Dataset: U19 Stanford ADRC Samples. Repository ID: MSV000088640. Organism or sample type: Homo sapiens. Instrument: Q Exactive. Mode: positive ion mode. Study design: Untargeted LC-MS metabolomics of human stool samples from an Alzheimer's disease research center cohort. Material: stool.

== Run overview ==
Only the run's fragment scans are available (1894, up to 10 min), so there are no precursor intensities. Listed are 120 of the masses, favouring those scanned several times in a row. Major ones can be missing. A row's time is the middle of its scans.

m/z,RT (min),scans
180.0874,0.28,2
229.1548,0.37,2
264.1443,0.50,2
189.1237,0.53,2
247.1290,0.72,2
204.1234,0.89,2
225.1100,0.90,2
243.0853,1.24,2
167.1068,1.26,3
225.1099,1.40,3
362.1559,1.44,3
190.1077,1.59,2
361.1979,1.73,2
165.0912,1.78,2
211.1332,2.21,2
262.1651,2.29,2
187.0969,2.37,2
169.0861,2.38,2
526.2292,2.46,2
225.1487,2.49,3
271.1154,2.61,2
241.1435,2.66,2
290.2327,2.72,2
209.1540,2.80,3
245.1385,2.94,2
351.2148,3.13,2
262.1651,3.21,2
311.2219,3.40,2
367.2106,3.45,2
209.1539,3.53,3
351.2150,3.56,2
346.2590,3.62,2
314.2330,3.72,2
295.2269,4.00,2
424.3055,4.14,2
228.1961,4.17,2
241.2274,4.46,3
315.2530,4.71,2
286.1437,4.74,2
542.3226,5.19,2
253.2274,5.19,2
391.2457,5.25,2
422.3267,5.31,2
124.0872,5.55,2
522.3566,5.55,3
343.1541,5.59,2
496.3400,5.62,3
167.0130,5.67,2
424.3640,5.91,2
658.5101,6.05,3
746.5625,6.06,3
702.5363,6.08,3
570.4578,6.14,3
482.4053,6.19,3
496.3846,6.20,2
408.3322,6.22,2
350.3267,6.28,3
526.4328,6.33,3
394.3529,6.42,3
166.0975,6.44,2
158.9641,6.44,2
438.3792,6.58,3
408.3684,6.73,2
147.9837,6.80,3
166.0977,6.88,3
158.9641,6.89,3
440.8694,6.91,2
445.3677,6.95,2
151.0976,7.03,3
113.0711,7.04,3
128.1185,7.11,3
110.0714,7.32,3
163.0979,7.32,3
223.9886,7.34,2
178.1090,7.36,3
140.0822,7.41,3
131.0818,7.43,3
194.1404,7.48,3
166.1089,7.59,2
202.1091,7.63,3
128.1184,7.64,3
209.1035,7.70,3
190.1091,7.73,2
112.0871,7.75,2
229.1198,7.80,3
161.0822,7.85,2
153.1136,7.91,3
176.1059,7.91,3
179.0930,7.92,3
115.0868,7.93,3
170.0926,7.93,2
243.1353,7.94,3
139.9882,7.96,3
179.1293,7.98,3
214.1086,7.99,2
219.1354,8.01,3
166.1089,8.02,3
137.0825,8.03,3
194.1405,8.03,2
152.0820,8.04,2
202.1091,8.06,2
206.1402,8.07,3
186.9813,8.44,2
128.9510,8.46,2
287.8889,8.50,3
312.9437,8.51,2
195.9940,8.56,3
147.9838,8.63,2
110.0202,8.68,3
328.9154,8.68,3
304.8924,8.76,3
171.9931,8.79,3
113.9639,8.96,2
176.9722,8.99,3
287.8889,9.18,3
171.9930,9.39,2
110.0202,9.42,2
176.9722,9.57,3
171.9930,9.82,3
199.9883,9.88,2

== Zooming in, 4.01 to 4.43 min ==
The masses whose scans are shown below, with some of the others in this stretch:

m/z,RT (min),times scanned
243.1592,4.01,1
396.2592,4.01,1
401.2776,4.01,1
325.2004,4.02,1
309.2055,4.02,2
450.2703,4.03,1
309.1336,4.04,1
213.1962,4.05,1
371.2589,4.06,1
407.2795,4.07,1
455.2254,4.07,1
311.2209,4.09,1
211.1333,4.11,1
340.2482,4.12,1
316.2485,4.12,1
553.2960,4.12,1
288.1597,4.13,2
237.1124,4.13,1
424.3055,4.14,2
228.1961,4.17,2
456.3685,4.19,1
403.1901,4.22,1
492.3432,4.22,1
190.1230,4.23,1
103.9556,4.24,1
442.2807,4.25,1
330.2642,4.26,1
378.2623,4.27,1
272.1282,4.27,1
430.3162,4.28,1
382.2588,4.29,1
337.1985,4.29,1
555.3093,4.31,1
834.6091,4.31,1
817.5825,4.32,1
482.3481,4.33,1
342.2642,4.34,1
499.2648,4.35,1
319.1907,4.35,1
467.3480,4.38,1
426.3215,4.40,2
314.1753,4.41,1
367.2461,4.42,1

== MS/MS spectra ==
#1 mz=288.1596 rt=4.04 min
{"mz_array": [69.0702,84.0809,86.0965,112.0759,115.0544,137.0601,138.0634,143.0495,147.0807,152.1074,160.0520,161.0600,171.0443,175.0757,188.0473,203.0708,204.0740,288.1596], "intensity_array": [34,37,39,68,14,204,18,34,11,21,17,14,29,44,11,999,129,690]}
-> The ion is C17H22NO3+. Confidence 1.00. Likely class: Phenols.
Peak assignments:
- 112.0759 C6H10NO+
- 137.0601 C8H9O2+
- 175.0757 C11H11O2+
- 203.0708 C12H11O3+ (C5H11N lost)
- 288.1596 C17H22NO3+ (precursor)

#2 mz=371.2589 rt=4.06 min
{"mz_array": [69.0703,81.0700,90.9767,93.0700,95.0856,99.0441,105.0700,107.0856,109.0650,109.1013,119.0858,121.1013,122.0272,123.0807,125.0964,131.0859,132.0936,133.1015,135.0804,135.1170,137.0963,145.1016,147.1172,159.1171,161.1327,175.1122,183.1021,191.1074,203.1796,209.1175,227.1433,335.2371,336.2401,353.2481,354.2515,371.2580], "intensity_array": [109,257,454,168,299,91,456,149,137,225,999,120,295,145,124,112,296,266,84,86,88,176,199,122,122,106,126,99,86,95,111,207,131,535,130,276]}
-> Ion formula probably C24H35O3+. Confidence 0.83.
Peak assignments:
- 69.0703 C5H9+
- 81.0700 C6H9+
- 93.0700 C7H9+
- 95.0856 C7H11+
- 99.0441 C5H7O2+
- 105.0700 C8H9+
- 107.0856 C8H11+
- 109.0650 C7H9O+
- 109.1013 C8H13+
- 119.0858 C9H11+
- 121.1013 C9H13+
- 123.0807 C8H11O+
- 125.0964 C8H13O+
- 131.0859 C10H11+
- 132.0936 C10H12+•
- 133.1015 C10H13+
- 135.0804 C9H11O+
- 135.1170 C10H15+
- 137.0963 C9H13O+
- 145.1016 C11H13+
- 147.1172 C11H15+
- 159.1171 C12H15+
- 161.1327 C12H17+
- 175.1122 C12H15O+
- 183.1021 C10H15O3+
- 191.1074 C12H15O2+
- 203.1796 C15H23+
- 209.1175 C12H17O3+
- 227.1433 C16H19O+
- 335.2371 C24H31O+ (2 H2O lost)
- 353.2481 C24H33O2+ (H2O lost)
- 371.2580 C24H35O3+ (precursor)

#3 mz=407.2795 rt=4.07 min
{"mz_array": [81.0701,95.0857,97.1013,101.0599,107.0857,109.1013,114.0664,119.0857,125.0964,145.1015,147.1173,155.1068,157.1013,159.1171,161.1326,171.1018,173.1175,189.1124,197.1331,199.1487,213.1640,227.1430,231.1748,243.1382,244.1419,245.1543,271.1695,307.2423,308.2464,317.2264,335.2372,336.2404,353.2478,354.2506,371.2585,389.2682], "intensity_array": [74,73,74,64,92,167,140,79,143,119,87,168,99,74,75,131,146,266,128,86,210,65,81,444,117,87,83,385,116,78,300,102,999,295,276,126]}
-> [M+H]+ of C24H38O5. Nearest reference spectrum 3-alpha-7-beta-12-keto, CC(CCC(=O)O)C1CCC2C3C(O)CC4CC(O)CCC4(C)C3CC(=O)C12C; the fit is partial, so an isomer is as likely. Belongs to Lipids and lipid-like molecules / Steroids and steroid derivatives.
Peak assignments:
- 81.0701 C6H9+
- 95.0857 C7H11+
- 107.0857 C8H11+
- 109.1013 C8H13+
- 119.0857 C9H11+
- 145.1015 C11H13+
- 147.1173 C11H15+
- 157.1013 C12H13+
- 159.1171 C12H15+
- 161.1326 C12H17+
- 197.1331 C15H17+
- 199.1487 C15H19+
- 213.1640 C16H21+
- 231.1748 C16H23O+
- 245.1543 C16H21O2+
- 307.2423 C23H31+
- 317.2264 C24H29+
- 335.2372 C24H31O+
- 353.2478 C24H33O2+ (3 H2O lost)
- 371.2585 C24H35O3+ (2 H2O lost)
- 389.2682 C24H37O4+ (H2O lost)

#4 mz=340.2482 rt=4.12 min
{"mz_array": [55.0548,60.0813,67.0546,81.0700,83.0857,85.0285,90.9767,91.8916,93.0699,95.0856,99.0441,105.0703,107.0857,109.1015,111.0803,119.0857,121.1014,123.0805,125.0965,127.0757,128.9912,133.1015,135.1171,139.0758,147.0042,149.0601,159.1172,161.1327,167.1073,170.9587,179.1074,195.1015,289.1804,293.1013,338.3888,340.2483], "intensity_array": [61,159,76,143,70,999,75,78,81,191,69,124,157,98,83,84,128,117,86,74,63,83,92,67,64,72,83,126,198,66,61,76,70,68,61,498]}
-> The ion is C19H34NO4+. Confidence 0.97. Likely class: Fatty Acyls.
Peak assignments:
- 55.0548 C4H7+
- 60.0813 C3H10N+
- 67.0546 C5H7+
- 81.0700 C6H9+
- 83.0857 C6H11+
- 85.0285 C4H5O2+
- 93.0699 C7H9+
- 95.0856 C7H11+
- 99.0441 C5H7O2+
- 105.0703 C8H9+
- 107.0857 C8H11+
- 109.1015 C8H13+
- 111.0803 C7H11O+
- 119.0857 C9H11+
- 121.1014 C9H13+
- 123.0805 C8H11O+
- 125.0965 C8H13O+
- 127.0757 C7H11O2+
- 133.1015 C10H13+
- 135.1171 C10H15+
- 139.0758 C8H11O2+
- 149.0601 C9H9O2+
- 159.1172 C12H15+
- 161.1327 C12H17+
- 167.1073 C10H15O2+
- 179.1074 C11H15O2+
- 195.1015 C11H15O3+
- 340.2483 C19H34NO4+ (precursor)

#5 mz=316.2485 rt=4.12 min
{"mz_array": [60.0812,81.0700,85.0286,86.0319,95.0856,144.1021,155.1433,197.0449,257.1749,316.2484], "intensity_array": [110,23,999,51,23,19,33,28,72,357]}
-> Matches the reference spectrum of CAR 10:0: C17H33NO4, ion [M+H]+. Compound class: acylcarnitine.
Peak assignments:
- 60.0812 C3H10N+
- 81.0700 C6H9+
- 85.0286 C4H5O2+
- 95.0856 C7H11+
- 144.1021 C7H14NO2+
- 155.1433 C10H19O+
- 257.1749 C14H25O4+ (C3H9N lost)
- 316.2484 C17H34NO4+ (precursor)

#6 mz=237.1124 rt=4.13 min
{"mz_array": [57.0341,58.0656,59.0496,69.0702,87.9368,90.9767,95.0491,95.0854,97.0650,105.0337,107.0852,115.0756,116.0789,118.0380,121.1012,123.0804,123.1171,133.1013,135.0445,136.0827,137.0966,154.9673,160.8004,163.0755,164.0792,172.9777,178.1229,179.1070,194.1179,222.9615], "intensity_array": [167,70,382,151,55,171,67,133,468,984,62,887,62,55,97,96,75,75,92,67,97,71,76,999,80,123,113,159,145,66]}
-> Ion C13H17O4+, likely [M+H]+ of C13H16O4; structure open. Confidence 0.94. Likely class: Benzene and substituted derivatives.
Peak assignments:
- 57.0341 C3H5O+
- 59.0496 C3H7O+
- 69.0702 C5H9+
- 95.0491 C6H7O+
- 95.0854 C7H11+
- 97.0650 C6H9O+
- 105.0337 C7H5O+
- 107.0852 C8H11+
- 115.0756 C6H11O2+
- 121.1012 C9H13+
- 123.0804 C8H11O+
- 123.1171 C9H15+
- 133.1013 C10H13+
- 135.0445 C8H7O2+
- 137.0966 C9H13O+
- 163.0755 C10H11O2+ (C3H6O2 lost)
- 179.1070 C11H15O2+ (C2H2O2 lost)

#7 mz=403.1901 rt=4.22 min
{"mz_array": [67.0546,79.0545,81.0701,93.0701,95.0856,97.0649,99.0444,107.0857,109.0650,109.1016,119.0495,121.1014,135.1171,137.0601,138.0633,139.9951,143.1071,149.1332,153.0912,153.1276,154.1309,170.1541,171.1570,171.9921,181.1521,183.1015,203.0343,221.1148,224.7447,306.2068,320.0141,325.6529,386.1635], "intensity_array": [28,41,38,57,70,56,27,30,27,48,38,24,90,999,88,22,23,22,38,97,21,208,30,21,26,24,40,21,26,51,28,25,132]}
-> Losses from the precursor: NH3 to 386.1635. Tentative formulas, best first: C18H31N2O6S+ 0.88. Assuming C18H31N2O6S+: assigned product ions: 386.1635 C18H28NO6S+, 306.2068 C18H28NO3+, 170.1541 C10H20NO+, 153.1276 C10H17O+, 137.0601 C8H9O2+, 135.1171 C10H15+, 109.1016 C8H13+, 97.0649 C6H9O+, 95.0856 C7H11+, 93.0701 C7H9+, 79.0545 C6H7+.

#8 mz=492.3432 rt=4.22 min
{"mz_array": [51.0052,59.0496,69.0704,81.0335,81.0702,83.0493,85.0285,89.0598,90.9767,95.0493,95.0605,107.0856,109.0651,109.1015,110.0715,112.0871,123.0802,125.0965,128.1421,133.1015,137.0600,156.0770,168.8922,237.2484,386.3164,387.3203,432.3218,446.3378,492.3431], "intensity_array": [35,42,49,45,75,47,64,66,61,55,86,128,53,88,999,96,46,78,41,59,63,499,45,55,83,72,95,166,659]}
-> The ion is C27H46N3O5+. Confidence 0.99. Likely class: Carboxylic acids and derivatives.
Peak assignments:
- 59.0496 C3H7O+
- 69.0704 C5H9+
- 81.0335 C5H5O+
- 81.0702 C6H9+
- 83.0493 C5H7O+
- 85.0285 C4H5O2+
- 95.0493 C6H7O+
- 95.0605 C5H7N2+
- 107.0856 C8H11+
- 109.0651 C7H9O+
- 109.1015 C8H13+
- 110.0715 C5H8N3+
- 112.0871 C5H10N3+
- 123.0802 C8H11O+
- 125.0965 C8H13O+
- 133.1015 C10H13+
- 137.0600 C8H9O2+
- 156.0770 C6H10N3O2+
- 386.3164 C24H40N3O+
- 432.3218 C25H42N3O3+ (C2H4O2 lost)
- 446.3378 C26H44N3O3+ (CH2O2 lost)
- 492.3431 C27H46N3O5+ (precursor)

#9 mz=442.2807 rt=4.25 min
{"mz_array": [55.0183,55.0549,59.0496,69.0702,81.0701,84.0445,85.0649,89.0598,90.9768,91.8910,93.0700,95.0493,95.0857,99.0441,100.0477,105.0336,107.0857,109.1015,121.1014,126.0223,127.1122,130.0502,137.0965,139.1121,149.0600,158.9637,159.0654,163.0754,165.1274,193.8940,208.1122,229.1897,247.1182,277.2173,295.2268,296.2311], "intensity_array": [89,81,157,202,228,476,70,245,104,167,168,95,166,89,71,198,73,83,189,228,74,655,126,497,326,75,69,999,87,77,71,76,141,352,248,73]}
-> Ion formula probably C23H40NO7+. Confidence 0.57.
Peak assignments:
- 55.0183 C3H3O+
- 55.0549 C4H7+
- 59.0496 C3H7O+
- 69.0702 C5H9+
- 81.0701 C6H9+
- 85.0649 C5H9O+
- 89.0598 C4H9O2+
- 93.0700 C7H9+
- 95.0493 C6H7O+
- 95.0857 C7H11+
- 99.0441 C5H7O2+
- 105.0336 C7H5O+
- 107.0857 C8H11+
- 109.1015 C8H13+
- 121.1014 C9H13+
- 127.1122 C8H15O+
- 137.0965 C9H13O+
- 139.1121 C9H15O+
- 149.0600 C9H9O2+
- 159.0654 C7H11O4+
- 163.0754 C10H11O2+
- 165.1274 C11H17O+
- 208.1122 C15H14N+
- 247.1182 C11H19O6+
- 277.2173 C18H29O2+
- 295.2268 C18H31O3+

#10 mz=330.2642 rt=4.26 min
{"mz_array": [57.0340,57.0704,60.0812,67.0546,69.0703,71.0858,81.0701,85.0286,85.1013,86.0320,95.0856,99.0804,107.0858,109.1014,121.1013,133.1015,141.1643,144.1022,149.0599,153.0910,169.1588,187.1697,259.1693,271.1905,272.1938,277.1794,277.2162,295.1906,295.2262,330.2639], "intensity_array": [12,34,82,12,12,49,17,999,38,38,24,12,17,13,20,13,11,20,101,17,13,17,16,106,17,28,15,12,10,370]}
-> Lipid: CAR 11:0 (C18H35NO4, [M+H]+). Branching and the place of the chain on the backbone are not determined.
Peak assignments:
- 60.0812 C3H10N+
- 71.0858 C5H11+
- 85.0286 C4H5O2+
- 149.0599 C9H9O2+
- 271.1905 C15H27O4+ (C3H9N lost)
- 330.2639 C18H36NO4+ (precursor)

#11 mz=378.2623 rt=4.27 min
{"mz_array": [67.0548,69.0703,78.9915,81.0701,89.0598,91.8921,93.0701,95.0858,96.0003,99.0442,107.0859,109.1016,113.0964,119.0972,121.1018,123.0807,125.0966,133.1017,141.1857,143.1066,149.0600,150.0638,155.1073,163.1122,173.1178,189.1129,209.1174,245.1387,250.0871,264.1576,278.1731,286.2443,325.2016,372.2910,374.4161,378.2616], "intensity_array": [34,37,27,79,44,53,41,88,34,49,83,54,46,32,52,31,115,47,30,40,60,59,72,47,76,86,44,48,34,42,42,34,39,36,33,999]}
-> Low-mass fragments fit 173.1178 C9H17O3+, 163.1122 C11H15O+, 155.1073 C9H15O2+, 143.1066 C8H15O2+, 133.1017 C10H13+, 125.0966 C8H13O+, 123.0807 C8H11O+, 121.1018 C9H13+, 113.0964 C7H13O+, 109.1016 C8H13+, 107.0859 C8H11+, 99.0442 C5H7O2+, 95.0858 C7H11+, 93.0701 C7H9+, 89.0598 C4H9O2+, 81.0701 C6H9+, 69.0703 C5H9+, 67.0548 C5H7+.

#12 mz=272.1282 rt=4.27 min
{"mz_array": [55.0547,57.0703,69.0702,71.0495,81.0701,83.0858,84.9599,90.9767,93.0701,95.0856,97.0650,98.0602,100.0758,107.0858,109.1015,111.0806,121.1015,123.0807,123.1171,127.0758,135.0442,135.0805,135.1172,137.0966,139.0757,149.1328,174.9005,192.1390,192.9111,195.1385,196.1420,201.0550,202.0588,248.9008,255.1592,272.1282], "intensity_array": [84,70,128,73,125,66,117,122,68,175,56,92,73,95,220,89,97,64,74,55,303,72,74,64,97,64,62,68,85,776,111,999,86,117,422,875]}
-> The ion is C16H18NO3+. Confidence 1.00. Likely class: Benzodioxoles.
Peak assignments:
- 55.0547 C4H7+
- 57.0703 C4H9+
- 69.0702 C5H9+
- 71.0495 C4H7O+
- 81.0701 C6H9+
- 83.0858 C6H11+
- 93.0701 C7H9+
- 95.0856 C7H11+
- 97.0650 C6H9O+
- 98.0602 C5H8NO+
- 100.0758 C5H10NO+
- 107.0858 C8H11+
- 109.1015 C8H13+
- 111.0806 C7H11O+
- 121.1015 C9H13+
- 123.0807 C8H11O+
- 127.0758 C7H11O2+
- 135.0442 C8H7O2+
- 135.0805 C9H11O+
- 135.1172 C10H15+
- 137.0966 C9H13O+
- 139.0757 C8H11O2+
- 201.0550 C12H9O3+ (C4H9N lost)
- 272.1282 C16H18NO3+ (precursor)

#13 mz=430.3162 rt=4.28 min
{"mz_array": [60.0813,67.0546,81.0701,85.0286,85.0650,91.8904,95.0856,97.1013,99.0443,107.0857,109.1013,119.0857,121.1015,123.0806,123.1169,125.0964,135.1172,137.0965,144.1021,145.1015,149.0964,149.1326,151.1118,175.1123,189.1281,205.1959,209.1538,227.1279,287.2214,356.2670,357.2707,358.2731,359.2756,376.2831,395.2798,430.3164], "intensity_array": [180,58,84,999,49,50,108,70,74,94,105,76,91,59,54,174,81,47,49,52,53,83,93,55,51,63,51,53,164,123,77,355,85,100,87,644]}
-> CAR 16:1;O2, C23H43NO6, [M+H]+; acylcarnitine by its class-specific fragments.
Peak assignments:
- 60.0813 C3H10N+
- 67.0546 C5H7+
- 81.0701 C6H9+
- 85.0286 C4H5O2+
- 85.0650 C5H9O+
- 95.0856 C7H11+
- 97.1013 C7H13+
- 99.0443 C5H7O2+
- 107.0857 C8H11+
- 109.1013 C8H13+
- 119.0857 C9H11+
- 121.1015 C9H13+
- 123.0806 C8H11O+
- 123.1169 C9H15+
- 125.0964 C8H13O+
- 135.1172 C10H15+
- 137.0965 C9H13O+
- 144.1021 C7H14NO2+
- 145.1015 C11H13+
- 149.0964 C10H13O+
- 149.1326 C11H17+
- 151.1118 C10H15O+
- 175.1123 C12H15O+
- 189.1281 C13H17O+
- 205.1959 C15H25+
- 209.1538 C13H21O2+
- 227.1279 C12H19O4+
- 287.2214 C16H31O4+
- 395.2798 C23H39O5+ (H2O + NH3 lost)
- 430.3164 C23H44NO6+ (precursor)

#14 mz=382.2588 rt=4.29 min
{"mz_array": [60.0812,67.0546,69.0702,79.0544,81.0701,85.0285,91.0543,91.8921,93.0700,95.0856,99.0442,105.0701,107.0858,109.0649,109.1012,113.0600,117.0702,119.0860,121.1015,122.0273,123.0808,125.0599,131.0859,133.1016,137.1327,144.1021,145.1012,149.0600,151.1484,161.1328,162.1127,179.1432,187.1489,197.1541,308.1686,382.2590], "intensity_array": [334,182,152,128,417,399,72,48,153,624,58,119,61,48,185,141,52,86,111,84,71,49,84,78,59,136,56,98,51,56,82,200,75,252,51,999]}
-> [M+H]+ of CAR 14:3;O, C21H35NO5 (rule-based lipid annotation).
Peak assignments:
- 60.0812 C3H10N+
- 67.0546 C5H7+
- 69.0702 C5H9+
- 79.0544 C6H7+
- 81.0701 C6H9+
- 85.0285 C4H5O2+
- 91.0543 C7H7+
- 93.0700 C7H9+
- 95.0856 C7H11+
- 99.0442 C5H7O2+
- 105.0701 C8H9+
- 107.0858 C8H11+
- 109.0649 C7H9O+
- 109.1012 C8H13+
- 113.0600 C6H9O2+
- 117.0702 C9H9+
- 119.0860 C9H11+
- 121.1015 C9H13+
- 123.0808 C8H11O+
- 125.0599 C7H9O2+
- 131.0859 C10H11+
- 133.1016 C10H13+
- 137.1327 C10H17+
- 144.1021 C7H14NO2+
- 145.1012 C11H13+
- 149.0600 C9H9O2+
- 151.1484 C11H19+
- 161.1328 C12H17+
- 162.1127 C7H16NO3+
- 179.1432 C12H19O+
- 187.1489 C14H19+
- 197.1541 C12H21O2+
- 382.2590 C21H36NO5+ (precursor)

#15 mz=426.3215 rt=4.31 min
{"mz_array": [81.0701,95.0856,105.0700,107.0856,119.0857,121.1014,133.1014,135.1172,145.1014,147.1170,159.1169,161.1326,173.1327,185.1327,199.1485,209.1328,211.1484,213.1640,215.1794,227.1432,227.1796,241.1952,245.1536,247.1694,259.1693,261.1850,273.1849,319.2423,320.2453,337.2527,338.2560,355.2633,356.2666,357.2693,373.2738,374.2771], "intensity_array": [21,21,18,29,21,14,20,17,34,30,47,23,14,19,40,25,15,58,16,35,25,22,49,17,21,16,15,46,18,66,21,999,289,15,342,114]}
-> Level 2: cholic acid | C24H40O5 | [M+NH4]+ | OC1CCC2(C)C(C1)CC(O)C1C2CC(O)C2(C)C(C(C)CCC(=O)O)CCC12. (Lipids and lipid-like molecules > Steroids and steroid derivatives).
Peak assignments:
- 81.0701 C6H9+
- 95.0856 C7H11+
- 105.0700 C8H9+
- 107.0856 C8H11+
- 119.0857 C9H11+
- 121.1014 C9H13+
- 133.1014 C10H13+
- 135.1172 C10H15+
- 145.1014 C11H13+
- 147.1170 C11H15+
- 159.1169 C12H15+
- 161.1326 C12H17+
- 173.1327 C13H17+
- 185.1327 C14H17+
- 199.1485 C15H19+
- 209.1328 C16H17+
- 213.1640 C16H21+
- 227.1432 C16H19O+
- 227.1796 C17H23+
- 337.2527 C24H33O+
- 355.2633 C24H35O2+
- 373.2738 C24H37O3+ (2 H2O + NH3 lost)

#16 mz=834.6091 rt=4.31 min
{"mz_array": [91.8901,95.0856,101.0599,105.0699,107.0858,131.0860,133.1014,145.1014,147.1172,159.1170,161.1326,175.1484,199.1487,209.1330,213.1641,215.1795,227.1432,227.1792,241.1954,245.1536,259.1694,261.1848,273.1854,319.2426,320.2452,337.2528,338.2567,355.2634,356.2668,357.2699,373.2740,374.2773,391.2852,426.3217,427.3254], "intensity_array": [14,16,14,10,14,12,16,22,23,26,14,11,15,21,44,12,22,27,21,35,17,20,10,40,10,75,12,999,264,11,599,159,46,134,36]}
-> The ion is C48H84NO10+. Confidence 0.95.
Peak assignments:
- 213.1641 C16H21+
- 319.2426 C24H31+
- 337.2528 C24H33O+
- 355.2634 C24H35O2+
- 373.2740 C24H37O3+
- 391.2852 C24H39O4+
- 426.3217 C24H44NO5+

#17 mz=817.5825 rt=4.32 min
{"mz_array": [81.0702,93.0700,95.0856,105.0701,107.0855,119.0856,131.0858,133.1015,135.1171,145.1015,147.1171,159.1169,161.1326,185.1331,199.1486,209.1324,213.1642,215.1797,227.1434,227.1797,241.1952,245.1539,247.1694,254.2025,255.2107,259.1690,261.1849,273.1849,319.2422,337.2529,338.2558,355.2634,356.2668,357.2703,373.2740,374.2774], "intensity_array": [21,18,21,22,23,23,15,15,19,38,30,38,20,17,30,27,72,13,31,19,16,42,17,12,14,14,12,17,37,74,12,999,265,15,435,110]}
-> Elutes with scan 15, and together they fit one molecule, C24H40O5, as [M+NH4]+ there and [2M+H]+ here. The ion is then C48H81O10+.
Peak assignments:
- 213.1642 C16H21+
- 245.1539 C16H21O2+
- 337.2529 C24H33O+
- 355.2634 C24H35O2+
- 373.2740 C24H37O3+

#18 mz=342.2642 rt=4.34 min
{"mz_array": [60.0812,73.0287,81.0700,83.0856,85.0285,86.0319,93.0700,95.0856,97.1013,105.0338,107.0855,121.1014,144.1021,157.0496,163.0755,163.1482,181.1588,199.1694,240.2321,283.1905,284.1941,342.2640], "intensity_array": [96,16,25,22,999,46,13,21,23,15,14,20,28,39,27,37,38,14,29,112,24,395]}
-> Lipid: CAR 12:1 (C19H35NO4, [M+H]+). Double-bond position and branching are not determined.
Peak assignments:
- 60.0812 C3H10N+
- 85.0285 C4H5O2+
- 283.1905 C16H27O4+ (C3H9N lost)
- 342.2640 C19H36NO4+ (precursor)

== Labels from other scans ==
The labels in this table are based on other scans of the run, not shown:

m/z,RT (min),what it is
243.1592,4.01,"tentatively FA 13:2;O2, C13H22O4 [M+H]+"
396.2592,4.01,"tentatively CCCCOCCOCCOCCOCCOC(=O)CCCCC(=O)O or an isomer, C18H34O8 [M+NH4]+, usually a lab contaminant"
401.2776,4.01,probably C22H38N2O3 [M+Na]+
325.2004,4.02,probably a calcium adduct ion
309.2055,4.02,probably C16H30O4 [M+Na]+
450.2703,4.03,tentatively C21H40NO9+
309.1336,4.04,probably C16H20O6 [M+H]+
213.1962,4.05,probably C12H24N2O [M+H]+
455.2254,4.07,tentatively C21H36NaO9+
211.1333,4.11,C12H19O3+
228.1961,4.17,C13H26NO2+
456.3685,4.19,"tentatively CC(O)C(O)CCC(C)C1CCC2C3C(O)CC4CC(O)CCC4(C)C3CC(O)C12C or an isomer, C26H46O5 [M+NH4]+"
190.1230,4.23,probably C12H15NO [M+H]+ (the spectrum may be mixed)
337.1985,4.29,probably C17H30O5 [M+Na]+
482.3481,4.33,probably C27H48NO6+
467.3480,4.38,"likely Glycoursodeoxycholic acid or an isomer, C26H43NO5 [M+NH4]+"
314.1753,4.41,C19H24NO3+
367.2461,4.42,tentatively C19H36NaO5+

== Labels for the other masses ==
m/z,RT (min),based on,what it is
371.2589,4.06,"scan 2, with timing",probably [M+H-2H2O]+ of the molecule that gives 407.2795 (tentatively 3-alpha-7-beta-12-keto or an isomer)
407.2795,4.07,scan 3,"tentatively 3-alpha-7-beta-12-keto or an isomer, C24H38O5 [M+H]+"
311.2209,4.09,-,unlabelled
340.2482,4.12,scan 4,C19H34NO4+
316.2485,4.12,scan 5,"putatively CAR 10:0, C17H33NO4 [M+H]+"
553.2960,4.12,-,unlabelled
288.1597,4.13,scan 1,C17H22NO3+
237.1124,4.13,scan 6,probably C13H16O4 [M+H]+
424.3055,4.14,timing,probably [M+NH4]+ of the molecule that gives 407.2795 (tentatively 3-alpha-7-beta-12-keto or an isomer)
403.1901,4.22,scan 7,unlabelled
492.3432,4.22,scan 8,C27H46N3O5+
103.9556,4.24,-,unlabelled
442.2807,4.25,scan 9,tentatively C23H40NO7+
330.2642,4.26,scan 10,"CAR 11:0, C18H35NO4 [M+H]+"
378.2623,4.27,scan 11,unlabelled
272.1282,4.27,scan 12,C16H18NO3+
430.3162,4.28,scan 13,"CAR 16:1;O2, C23H43NO6 [M+H]+"
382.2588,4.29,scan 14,"CAR 14:3;O, C21H35NO5 [M+H]+"
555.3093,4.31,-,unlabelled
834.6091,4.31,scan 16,C48H84NO10+
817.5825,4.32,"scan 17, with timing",probably [2M+H]+ of the molecule that gives 426.3215 (putatively cholic acid)
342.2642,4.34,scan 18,"CAR 12:1, C19H35NO4 [M+H]+"
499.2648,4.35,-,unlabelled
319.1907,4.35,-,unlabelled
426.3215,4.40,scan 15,"putatively cholic acid, C24H40O5 [M+NH4]+"

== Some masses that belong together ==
- At 4.07 min, 3 masses probably come from one molecule, tentatively 3-alpha-7-beta-12-keto or an isomer (C24H38O5): 407.2795 [M+H]+, 424.3055 [M+NH4]+ and 371.2589 [M+H-2H2O]+.
- At 4.40 min, 2 masses probably come from one molecule, putatively cholic acid (C24H40O5): 426.3215 [M+NH4]+ and 817.5825 [2M+H]+.